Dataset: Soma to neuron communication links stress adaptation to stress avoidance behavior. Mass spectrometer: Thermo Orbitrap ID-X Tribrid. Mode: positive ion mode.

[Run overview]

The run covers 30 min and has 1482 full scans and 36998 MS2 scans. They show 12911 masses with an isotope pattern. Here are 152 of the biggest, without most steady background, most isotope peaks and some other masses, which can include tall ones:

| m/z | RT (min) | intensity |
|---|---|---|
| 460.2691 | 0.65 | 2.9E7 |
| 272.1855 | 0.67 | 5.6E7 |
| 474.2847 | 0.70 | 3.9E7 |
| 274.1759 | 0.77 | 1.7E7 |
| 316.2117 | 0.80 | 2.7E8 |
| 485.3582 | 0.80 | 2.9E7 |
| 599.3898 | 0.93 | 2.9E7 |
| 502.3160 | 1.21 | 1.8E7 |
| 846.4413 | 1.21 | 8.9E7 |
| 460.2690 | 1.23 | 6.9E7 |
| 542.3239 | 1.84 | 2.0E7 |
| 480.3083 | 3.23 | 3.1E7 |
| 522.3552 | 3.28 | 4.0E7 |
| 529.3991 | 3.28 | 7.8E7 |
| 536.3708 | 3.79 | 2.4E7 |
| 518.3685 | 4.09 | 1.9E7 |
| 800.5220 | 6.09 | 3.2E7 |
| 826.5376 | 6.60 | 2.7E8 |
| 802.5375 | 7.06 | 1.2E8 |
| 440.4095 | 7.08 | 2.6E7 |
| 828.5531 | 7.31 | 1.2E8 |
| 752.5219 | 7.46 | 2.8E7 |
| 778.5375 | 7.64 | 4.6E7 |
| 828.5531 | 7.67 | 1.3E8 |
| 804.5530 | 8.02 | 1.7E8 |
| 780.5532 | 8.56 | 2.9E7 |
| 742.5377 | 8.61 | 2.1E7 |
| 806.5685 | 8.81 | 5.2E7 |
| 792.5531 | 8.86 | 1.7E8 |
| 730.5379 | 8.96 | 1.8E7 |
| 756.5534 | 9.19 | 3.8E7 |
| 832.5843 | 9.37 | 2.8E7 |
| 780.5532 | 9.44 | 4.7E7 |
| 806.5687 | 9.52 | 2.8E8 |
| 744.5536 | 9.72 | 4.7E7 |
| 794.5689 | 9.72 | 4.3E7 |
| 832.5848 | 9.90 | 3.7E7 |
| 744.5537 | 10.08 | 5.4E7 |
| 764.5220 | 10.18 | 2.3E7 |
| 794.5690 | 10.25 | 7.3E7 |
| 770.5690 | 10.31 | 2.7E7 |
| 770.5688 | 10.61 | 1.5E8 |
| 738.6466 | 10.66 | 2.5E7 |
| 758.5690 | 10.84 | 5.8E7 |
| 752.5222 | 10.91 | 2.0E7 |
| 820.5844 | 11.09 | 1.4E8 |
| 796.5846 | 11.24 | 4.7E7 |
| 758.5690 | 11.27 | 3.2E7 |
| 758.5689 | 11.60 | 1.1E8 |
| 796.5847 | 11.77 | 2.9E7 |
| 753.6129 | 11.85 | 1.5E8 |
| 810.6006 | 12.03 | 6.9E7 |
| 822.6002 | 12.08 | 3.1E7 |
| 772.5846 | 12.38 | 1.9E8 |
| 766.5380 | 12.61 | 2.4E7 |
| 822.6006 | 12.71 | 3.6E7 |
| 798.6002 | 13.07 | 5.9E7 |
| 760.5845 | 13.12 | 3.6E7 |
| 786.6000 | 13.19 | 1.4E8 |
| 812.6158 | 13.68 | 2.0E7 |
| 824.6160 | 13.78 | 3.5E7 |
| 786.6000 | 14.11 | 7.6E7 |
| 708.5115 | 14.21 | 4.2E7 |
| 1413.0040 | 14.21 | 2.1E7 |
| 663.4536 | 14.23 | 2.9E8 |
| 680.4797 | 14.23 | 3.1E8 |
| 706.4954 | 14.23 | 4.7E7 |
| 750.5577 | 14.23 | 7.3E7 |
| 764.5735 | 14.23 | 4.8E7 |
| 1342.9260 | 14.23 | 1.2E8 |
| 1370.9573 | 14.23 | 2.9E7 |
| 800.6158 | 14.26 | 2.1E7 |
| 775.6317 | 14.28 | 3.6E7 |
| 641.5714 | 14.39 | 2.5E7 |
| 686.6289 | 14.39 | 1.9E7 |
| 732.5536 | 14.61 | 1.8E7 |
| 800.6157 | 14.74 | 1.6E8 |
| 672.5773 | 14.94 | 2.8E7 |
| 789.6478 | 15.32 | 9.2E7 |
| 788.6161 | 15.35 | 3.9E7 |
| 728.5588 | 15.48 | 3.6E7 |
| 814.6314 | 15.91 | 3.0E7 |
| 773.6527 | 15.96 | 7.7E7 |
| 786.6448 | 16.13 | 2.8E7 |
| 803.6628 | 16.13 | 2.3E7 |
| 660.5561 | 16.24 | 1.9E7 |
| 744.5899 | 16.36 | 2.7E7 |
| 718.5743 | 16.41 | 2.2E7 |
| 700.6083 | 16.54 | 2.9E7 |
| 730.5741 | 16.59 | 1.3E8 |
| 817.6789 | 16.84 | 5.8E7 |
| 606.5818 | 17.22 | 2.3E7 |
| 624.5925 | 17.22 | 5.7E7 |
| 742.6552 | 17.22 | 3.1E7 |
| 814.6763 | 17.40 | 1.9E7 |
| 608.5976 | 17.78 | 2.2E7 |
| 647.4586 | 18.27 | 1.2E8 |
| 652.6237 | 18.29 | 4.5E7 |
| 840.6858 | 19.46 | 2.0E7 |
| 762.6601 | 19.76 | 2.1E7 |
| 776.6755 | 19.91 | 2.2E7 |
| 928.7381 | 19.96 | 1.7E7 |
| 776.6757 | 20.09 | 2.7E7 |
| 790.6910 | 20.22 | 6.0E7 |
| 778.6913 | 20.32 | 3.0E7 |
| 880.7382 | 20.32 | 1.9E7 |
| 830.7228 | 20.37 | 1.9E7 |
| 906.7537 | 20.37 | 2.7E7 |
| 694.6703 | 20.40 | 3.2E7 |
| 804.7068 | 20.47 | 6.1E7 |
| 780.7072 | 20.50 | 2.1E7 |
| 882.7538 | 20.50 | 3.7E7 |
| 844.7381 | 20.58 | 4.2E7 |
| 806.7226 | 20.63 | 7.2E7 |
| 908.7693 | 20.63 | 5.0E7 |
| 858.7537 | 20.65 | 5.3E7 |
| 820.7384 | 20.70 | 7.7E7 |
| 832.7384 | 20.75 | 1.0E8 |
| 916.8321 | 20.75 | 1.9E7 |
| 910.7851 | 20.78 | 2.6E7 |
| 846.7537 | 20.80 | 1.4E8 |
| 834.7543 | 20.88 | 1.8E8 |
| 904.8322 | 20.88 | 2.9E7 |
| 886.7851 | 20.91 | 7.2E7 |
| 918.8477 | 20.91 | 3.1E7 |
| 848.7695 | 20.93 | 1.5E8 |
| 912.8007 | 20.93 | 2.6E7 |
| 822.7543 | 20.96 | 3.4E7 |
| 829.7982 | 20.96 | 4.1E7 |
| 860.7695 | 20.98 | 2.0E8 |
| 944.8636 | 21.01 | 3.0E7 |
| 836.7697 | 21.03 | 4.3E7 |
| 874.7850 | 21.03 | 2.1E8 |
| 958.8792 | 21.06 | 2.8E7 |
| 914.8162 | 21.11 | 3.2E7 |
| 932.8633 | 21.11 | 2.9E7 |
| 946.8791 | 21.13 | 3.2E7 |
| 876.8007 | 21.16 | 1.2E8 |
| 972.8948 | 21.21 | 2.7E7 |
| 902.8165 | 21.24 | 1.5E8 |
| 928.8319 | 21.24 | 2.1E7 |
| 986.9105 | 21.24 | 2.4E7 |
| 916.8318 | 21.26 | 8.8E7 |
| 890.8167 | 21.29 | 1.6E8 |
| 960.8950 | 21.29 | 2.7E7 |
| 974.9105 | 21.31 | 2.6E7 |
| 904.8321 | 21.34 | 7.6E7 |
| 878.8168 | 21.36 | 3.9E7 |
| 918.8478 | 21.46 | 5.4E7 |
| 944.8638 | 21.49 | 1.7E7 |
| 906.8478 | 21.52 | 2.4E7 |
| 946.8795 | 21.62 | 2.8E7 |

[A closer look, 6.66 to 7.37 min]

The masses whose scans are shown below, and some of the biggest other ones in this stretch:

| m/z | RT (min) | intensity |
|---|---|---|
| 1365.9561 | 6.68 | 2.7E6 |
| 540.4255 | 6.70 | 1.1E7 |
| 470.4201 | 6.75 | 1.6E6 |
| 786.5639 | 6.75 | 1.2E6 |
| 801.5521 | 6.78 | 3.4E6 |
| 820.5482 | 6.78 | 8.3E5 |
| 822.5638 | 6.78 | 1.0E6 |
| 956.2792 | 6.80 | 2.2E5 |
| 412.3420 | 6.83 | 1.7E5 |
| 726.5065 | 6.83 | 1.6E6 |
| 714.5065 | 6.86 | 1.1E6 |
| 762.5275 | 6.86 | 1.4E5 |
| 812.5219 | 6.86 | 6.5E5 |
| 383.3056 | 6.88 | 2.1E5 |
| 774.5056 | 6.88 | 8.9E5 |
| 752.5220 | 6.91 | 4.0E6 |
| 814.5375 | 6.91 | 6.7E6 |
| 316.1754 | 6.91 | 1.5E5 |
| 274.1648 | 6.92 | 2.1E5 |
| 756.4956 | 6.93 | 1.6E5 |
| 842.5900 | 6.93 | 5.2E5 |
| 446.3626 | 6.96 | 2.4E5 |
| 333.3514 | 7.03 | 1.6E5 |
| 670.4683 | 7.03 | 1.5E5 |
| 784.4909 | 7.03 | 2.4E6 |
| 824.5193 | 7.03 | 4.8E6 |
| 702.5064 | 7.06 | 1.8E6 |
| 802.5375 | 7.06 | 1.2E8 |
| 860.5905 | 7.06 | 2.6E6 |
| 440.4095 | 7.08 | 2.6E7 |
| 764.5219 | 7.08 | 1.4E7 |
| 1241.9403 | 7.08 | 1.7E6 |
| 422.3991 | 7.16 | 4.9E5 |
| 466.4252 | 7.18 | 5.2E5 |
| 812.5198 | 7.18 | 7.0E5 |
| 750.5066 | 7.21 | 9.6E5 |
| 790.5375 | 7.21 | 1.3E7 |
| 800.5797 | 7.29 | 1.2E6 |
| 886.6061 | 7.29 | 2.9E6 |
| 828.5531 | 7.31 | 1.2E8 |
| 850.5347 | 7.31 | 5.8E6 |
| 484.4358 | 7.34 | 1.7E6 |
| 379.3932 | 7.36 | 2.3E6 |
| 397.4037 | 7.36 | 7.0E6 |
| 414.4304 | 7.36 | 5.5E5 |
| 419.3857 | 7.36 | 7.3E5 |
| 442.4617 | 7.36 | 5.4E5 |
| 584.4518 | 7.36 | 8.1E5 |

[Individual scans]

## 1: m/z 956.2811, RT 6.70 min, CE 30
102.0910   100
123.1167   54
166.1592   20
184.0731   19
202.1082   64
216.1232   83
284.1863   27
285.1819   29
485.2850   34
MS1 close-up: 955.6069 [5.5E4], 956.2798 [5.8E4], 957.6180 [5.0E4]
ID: By mass alone: 166.1592 C11H20N+, 123.1167 C9H15+, 102.0910 C5H12NO+. No formula scored well. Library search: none.

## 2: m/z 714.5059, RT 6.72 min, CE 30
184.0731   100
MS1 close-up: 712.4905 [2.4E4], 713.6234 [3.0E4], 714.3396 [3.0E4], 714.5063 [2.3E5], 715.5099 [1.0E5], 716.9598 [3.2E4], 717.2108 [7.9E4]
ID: Best ion formula, uncertain: C39H73NO8P+. Class: Glycerophospholipids.
Peak assignments:
  184.0731 C5H15NO4P+

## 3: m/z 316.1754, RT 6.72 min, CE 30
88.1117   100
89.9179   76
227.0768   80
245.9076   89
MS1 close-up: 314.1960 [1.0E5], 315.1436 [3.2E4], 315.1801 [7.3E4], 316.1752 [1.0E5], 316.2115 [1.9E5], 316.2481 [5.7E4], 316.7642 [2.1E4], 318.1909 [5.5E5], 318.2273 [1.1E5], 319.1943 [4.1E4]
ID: Best ion formula, uncertain: C15H26NO6+. A better scan would help confirm this. The spectrum may be mixed.

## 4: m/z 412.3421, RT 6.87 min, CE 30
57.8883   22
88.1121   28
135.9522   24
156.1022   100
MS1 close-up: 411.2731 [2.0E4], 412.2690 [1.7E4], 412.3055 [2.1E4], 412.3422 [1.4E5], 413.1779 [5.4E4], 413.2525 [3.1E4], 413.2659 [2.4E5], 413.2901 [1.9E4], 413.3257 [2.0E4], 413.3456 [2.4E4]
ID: The ion is C24H46NO4+.
Peak assignments:
  156.1022 C8H14NO2+
  88.1121 C5H14N+

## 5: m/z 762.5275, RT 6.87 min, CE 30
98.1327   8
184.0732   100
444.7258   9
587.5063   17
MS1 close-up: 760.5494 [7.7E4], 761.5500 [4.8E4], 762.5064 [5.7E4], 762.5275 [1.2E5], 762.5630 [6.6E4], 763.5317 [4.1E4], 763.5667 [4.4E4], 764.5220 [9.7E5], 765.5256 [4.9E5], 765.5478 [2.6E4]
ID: Tentatively the lipid PS 34:1 (C40H76NO10P, [M+H]+). The spectrum may be mixed.
Peak assignments:
  184.0732 C5H15NO4P+

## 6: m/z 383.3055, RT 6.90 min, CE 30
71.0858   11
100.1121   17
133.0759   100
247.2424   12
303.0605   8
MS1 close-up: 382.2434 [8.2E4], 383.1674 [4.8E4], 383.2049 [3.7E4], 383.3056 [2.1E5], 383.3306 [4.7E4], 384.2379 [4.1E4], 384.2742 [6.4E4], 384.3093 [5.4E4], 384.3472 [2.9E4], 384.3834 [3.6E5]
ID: Best ion formula, uncertain: C25H39N2O+.
Peak assignments:
  247.2424 C18H31+
  133.0759 C8H9N2+
  100.1121 C6H14N+
  71.0858 C5H11+

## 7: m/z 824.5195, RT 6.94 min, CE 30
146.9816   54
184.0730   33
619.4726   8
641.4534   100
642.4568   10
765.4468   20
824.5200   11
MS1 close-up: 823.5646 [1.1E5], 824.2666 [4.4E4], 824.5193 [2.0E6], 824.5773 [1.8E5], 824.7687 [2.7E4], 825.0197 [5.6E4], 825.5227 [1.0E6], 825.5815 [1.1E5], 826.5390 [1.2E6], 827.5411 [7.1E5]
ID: C46H76NNaO8P+; most likely C46H76NO8P as [M+Na]+. No structure assigned. Class: Glycerophospholipids.
Peak assignments:
  824.5200 C46H76NNaO8P+ (precursor)
  765.4468 C43H67NaO8P+
  619.4726 C41H63O4+
  146.9816 C2H5NaO4P+

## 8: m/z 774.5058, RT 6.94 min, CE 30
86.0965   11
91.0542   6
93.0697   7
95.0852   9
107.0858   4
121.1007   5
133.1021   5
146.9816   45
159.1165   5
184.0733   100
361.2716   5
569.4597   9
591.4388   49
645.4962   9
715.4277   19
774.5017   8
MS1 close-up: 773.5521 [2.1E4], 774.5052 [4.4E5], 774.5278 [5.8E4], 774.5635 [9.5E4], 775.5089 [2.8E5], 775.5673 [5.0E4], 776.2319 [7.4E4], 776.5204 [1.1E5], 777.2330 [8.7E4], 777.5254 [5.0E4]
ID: The ion is C42H74NNaO8P+. Class: Glycerophospholipids.
Peak assignments:
  774.5017 C42H74NNaO8P+ (precursor)
  715.4277 C39H65NaO8P+
  645.4962 C38H71NaO4P+
  361.2716 C21H38NaO3+
  159.1165 C12H15+
  146.9816 C2H5NaO4P+
  121.1007 C9H13+
  107.0858 C8H11+
  95.0852 C7H11+
  93.0697 C7H9+
  91.0542 C7H7+
  86.0965 C5H12N+

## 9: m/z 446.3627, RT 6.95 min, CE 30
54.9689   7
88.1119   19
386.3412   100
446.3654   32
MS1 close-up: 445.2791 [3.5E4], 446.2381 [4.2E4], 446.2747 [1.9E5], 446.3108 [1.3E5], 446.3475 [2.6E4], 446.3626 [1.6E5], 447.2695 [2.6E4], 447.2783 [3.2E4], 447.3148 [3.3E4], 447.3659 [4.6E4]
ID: The ion is C28H48NO3+.
Peak assignments:
  446.3654 C28H48NO3+ (precursor)
  386.3412 C26H44NO+
  88.1119 C5H14N+

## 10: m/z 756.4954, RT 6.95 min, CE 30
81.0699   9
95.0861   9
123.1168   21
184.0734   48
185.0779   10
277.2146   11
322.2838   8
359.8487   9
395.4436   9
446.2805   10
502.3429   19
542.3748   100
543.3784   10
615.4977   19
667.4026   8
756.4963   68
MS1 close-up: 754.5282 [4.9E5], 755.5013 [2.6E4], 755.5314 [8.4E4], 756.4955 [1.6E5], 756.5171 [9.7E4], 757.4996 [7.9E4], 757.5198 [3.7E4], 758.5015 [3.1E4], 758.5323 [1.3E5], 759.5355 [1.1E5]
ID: By mass alone: 123.1168 C9H15+, 81.0699 C6H9+. No formula scored well. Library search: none.

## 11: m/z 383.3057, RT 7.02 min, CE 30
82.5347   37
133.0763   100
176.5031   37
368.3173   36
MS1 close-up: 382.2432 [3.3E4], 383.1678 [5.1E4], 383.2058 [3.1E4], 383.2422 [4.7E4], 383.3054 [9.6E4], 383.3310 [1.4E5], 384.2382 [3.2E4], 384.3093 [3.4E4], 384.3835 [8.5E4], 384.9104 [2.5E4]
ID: Best ion formula, uncertain: C25H39N2O+. A better scan would help confirm this. The spectrum may be mixed.

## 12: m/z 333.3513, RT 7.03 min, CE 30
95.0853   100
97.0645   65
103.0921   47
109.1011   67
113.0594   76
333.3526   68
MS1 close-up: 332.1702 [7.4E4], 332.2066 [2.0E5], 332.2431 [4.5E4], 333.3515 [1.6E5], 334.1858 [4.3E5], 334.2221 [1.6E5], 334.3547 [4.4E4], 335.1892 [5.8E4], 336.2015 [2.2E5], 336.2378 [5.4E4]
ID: Best ion formula, uncertain: C24H45+.

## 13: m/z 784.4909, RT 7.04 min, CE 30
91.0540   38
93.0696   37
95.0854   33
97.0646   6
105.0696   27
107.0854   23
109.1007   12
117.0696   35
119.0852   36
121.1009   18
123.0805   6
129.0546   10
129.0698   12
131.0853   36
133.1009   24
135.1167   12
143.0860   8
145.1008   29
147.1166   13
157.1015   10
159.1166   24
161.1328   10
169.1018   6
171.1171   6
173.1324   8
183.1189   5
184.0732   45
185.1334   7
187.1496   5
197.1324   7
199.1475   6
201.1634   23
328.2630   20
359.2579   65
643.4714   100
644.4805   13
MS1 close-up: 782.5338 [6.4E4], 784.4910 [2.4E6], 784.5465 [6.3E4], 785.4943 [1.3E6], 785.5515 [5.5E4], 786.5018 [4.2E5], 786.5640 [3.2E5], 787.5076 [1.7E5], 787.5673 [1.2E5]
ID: The ion is C45H71NO8P+. Class: Glycerophospholipids.
Peak assignments:
  644.4805 C39H67NO4P+
  643.4714 C43H63O4+
  359.2579 C23H35O3+
  328.2630 C22H34NO+
  201.1634 C15H21+
  199.1475 C15H19+
  197.1324 C15H17+
  184.0732 C5H15NO4P+
  173.1324 C13H17+
  171.1171 C13H15+
  169.1018 C13H13+
  161.1328 C12H17+
  159.1166 C12H15+
  157.1015 C12H13+
  147.1166 C11H15+
  145.1008 C11H13+
  143.0860 C11H11+
  135.1167 C10H15+
  133.1009 C10H13+
  131.0853 C10H11+
  129.0698 C10H9+
  129.0546 C6H9O3+
  123.0805 C8H11O+
  121.1009 C9H13+
  119.0852 C9H11+
  117.0696 C9H9+
  109.1007 C8H13+
  107.0854 C8H11+
  105.0696 C8H9+
  97.0646 C6H9O+
  95.0854 C7H11+
  93.0696 C7H9+
  91.0540 C7H7+

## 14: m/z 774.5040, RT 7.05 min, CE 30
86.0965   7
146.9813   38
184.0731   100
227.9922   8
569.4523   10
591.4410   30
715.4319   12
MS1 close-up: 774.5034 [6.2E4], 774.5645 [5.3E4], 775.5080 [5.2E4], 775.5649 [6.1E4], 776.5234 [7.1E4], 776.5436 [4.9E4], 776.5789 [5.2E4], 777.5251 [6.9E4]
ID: The ion is C42H74NNaO8P+. Class: Glycerophospholipids.
Peak assignments:
  591.4410 C39H59O4+
  146.9813 C2H5NaO4P+
  86.0965 C5H12N+

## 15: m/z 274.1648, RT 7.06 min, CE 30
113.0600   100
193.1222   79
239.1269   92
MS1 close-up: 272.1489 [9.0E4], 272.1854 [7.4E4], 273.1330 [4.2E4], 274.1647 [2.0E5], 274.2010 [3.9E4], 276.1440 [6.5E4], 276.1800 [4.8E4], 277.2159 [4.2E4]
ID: The ion is C13H24NO5+.
Peak assignments:
  239.1269 C13H19O4+
  193.1222 C12H17O2+
  113.0600 C6H9O2+

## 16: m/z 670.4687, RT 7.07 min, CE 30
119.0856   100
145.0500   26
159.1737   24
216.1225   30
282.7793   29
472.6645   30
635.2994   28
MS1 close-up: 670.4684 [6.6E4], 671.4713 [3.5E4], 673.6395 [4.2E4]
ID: By mass alone: 159.1737 C10H23O+, 119.0856 C9H11+. No formula scored well. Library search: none.

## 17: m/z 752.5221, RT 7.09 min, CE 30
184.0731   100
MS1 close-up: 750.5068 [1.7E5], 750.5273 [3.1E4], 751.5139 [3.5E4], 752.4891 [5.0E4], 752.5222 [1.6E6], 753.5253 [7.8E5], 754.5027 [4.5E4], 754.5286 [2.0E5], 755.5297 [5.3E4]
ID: C42H75NO8P+; most likely C42H74NO8P as [M+H]+. No structure assigned. Class: Glycerophospholipids.
Peak assignments:
  184.0731 C5H15NO4P+

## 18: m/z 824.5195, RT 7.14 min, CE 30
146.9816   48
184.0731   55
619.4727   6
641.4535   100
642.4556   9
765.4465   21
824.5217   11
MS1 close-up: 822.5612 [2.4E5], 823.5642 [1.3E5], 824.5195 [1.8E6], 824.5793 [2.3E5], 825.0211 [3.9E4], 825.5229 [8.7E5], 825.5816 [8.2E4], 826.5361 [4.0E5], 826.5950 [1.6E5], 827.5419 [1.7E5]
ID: C46H76NNaO8P+; most likely C46H76NO8P as [M+Na]+. No structure assigned. Class: Glycerophospholipids.
Peak assignments:
  824.5217 C46H76NNaO8P+ (precursor)
  765.4465 C43H67NaO8P+
  619.4727 C41H63O4+
  146.9816 C2H5NaO4P+

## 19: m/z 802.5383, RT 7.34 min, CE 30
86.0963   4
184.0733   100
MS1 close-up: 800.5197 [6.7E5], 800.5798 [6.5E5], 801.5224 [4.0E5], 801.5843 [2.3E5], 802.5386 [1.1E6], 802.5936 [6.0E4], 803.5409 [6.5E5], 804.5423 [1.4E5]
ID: This mass peaks at the same time as that of scan 7, and together they fit one molecule, C46H76NO8P, as [M+Na]+ there and [M+H]+ here. [M+H]+ of PC 38:8, C46H76NO8P (rule-based lipid annotation).
Peak assignments:
  184.0733 C5H15NO4P+
  86.0963 C5H12N+

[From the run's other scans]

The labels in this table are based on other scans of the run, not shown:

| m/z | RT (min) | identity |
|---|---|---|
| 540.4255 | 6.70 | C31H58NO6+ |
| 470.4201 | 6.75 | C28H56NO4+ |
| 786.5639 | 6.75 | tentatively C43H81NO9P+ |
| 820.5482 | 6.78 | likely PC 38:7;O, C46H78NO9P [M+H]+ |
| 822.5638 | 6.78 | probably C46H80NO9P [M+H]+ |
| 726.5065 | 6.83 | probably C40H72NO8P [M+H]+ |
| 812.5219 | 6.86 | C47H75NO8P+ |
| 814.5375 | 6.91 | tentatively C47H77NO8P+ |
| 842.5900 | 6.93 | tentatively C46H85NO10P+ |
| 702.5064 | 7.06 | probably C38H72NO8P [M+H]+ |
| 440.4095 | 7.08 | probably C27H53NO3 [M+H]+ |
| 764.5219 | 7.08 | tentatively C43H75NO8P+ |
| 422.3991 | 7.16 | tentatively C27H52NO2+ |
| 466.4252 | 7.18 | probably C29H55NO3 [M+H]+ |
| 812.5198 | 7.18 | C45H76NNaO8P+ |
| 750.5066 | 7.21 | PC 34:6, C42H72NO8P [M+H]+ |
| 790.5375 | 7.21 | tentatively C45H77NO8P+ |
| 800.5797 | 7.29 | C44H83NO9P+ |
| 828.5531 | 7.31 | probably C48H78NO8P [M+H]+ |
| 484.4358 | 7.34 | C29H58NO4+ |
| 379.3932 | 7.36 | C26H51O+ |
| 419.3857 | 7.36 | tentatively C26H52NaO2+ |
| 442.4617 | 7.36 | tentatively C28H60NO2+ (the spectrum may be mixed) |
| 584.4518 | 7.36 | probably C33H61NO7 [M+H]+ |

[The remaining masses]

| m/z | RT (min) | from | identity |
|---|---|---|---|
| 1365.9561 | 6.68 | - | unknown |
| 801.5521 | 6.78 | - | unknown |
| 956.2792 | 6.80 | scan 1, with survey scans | probably an isotope peak of 955.6102 |
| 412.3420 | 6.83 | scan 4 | C24H46NO4+ |
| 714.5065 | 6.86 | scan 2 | tentatively C39H73NO8P+ |
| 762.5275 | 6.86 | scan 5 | tentatively PS 34:1, C40H76NO10P [M+H]+ (the spectrum may be mixed) |
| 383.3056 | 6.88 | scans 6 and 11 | tentatively C25H39N2O+ |
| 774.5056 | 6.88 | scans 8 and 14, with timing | probably [M+Na]+ of the molecule that gives 752.5220 (C42H74NO8P) |
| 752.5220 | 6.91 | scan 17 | probably C42H74NO8P [M+H]+ |
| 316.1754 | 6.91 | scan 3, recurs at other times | tentatively C15H26NO6+ (the spectrum may be mixed) (perhaps background, or a peak's tail) |
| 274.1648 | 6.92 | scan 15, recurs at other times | C13H24NO5+ (perhaps background, or a peak's tail) |
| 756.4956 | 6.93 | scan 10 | unknown |
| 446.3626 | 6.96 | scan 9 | C28H48NO3+ |
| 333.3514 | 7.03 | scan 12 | tentatively C24H45+ |
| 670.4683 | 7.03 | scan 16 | unknown |
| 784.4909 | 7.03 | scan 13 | C45H71NO8P+ |
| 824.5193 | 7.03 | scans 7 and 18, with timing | probably [M+Na]+ of the molecule that gives 802.5375 (PC 38:8) |
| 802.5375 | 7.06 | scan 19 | PC 38:8, C46H76NO8P [M+H]+ |
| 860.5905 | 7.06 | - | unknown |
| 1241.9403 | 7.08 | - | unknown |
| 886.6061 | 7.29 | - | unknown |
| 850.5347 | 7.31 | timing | probably [M+Na]+ of the molecule that gives 828.5531 (C48H78NO8P) |
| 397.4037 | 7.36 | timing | probably [M+H]+ of the molecule that gives 419.3857 (tentatively C26H52O2) |
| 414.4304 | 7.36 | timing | probably [M+NH4]+ of the molecule that gives 419.3857 (tentatively C26H52O2) |

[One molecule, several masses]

- At 6.91 min, 2 masses probably come from one molecule, C42H74NO8P: 752.5220 [M+H]+ and 774.5056 [M+Na]+.
- At 7.06 min, 2 masses probably come from one molecule, PC 38:8 (C46H76NO8P): 802.5375 [M+H]+ and 824.5193 [M+Na]+.
- At 7.31 min, 2 masses probably come from one molecule, C48H78NO8P: 828.5531 [M+H]+ and 850.5347 [M+Na]+.
- At 7.36 min, 3 masses probably come from one molecule, C26H52O2: 419.3857 [M+Na]+, 397.4037 [M+H]+ and 414.4304 [M+NH4]+.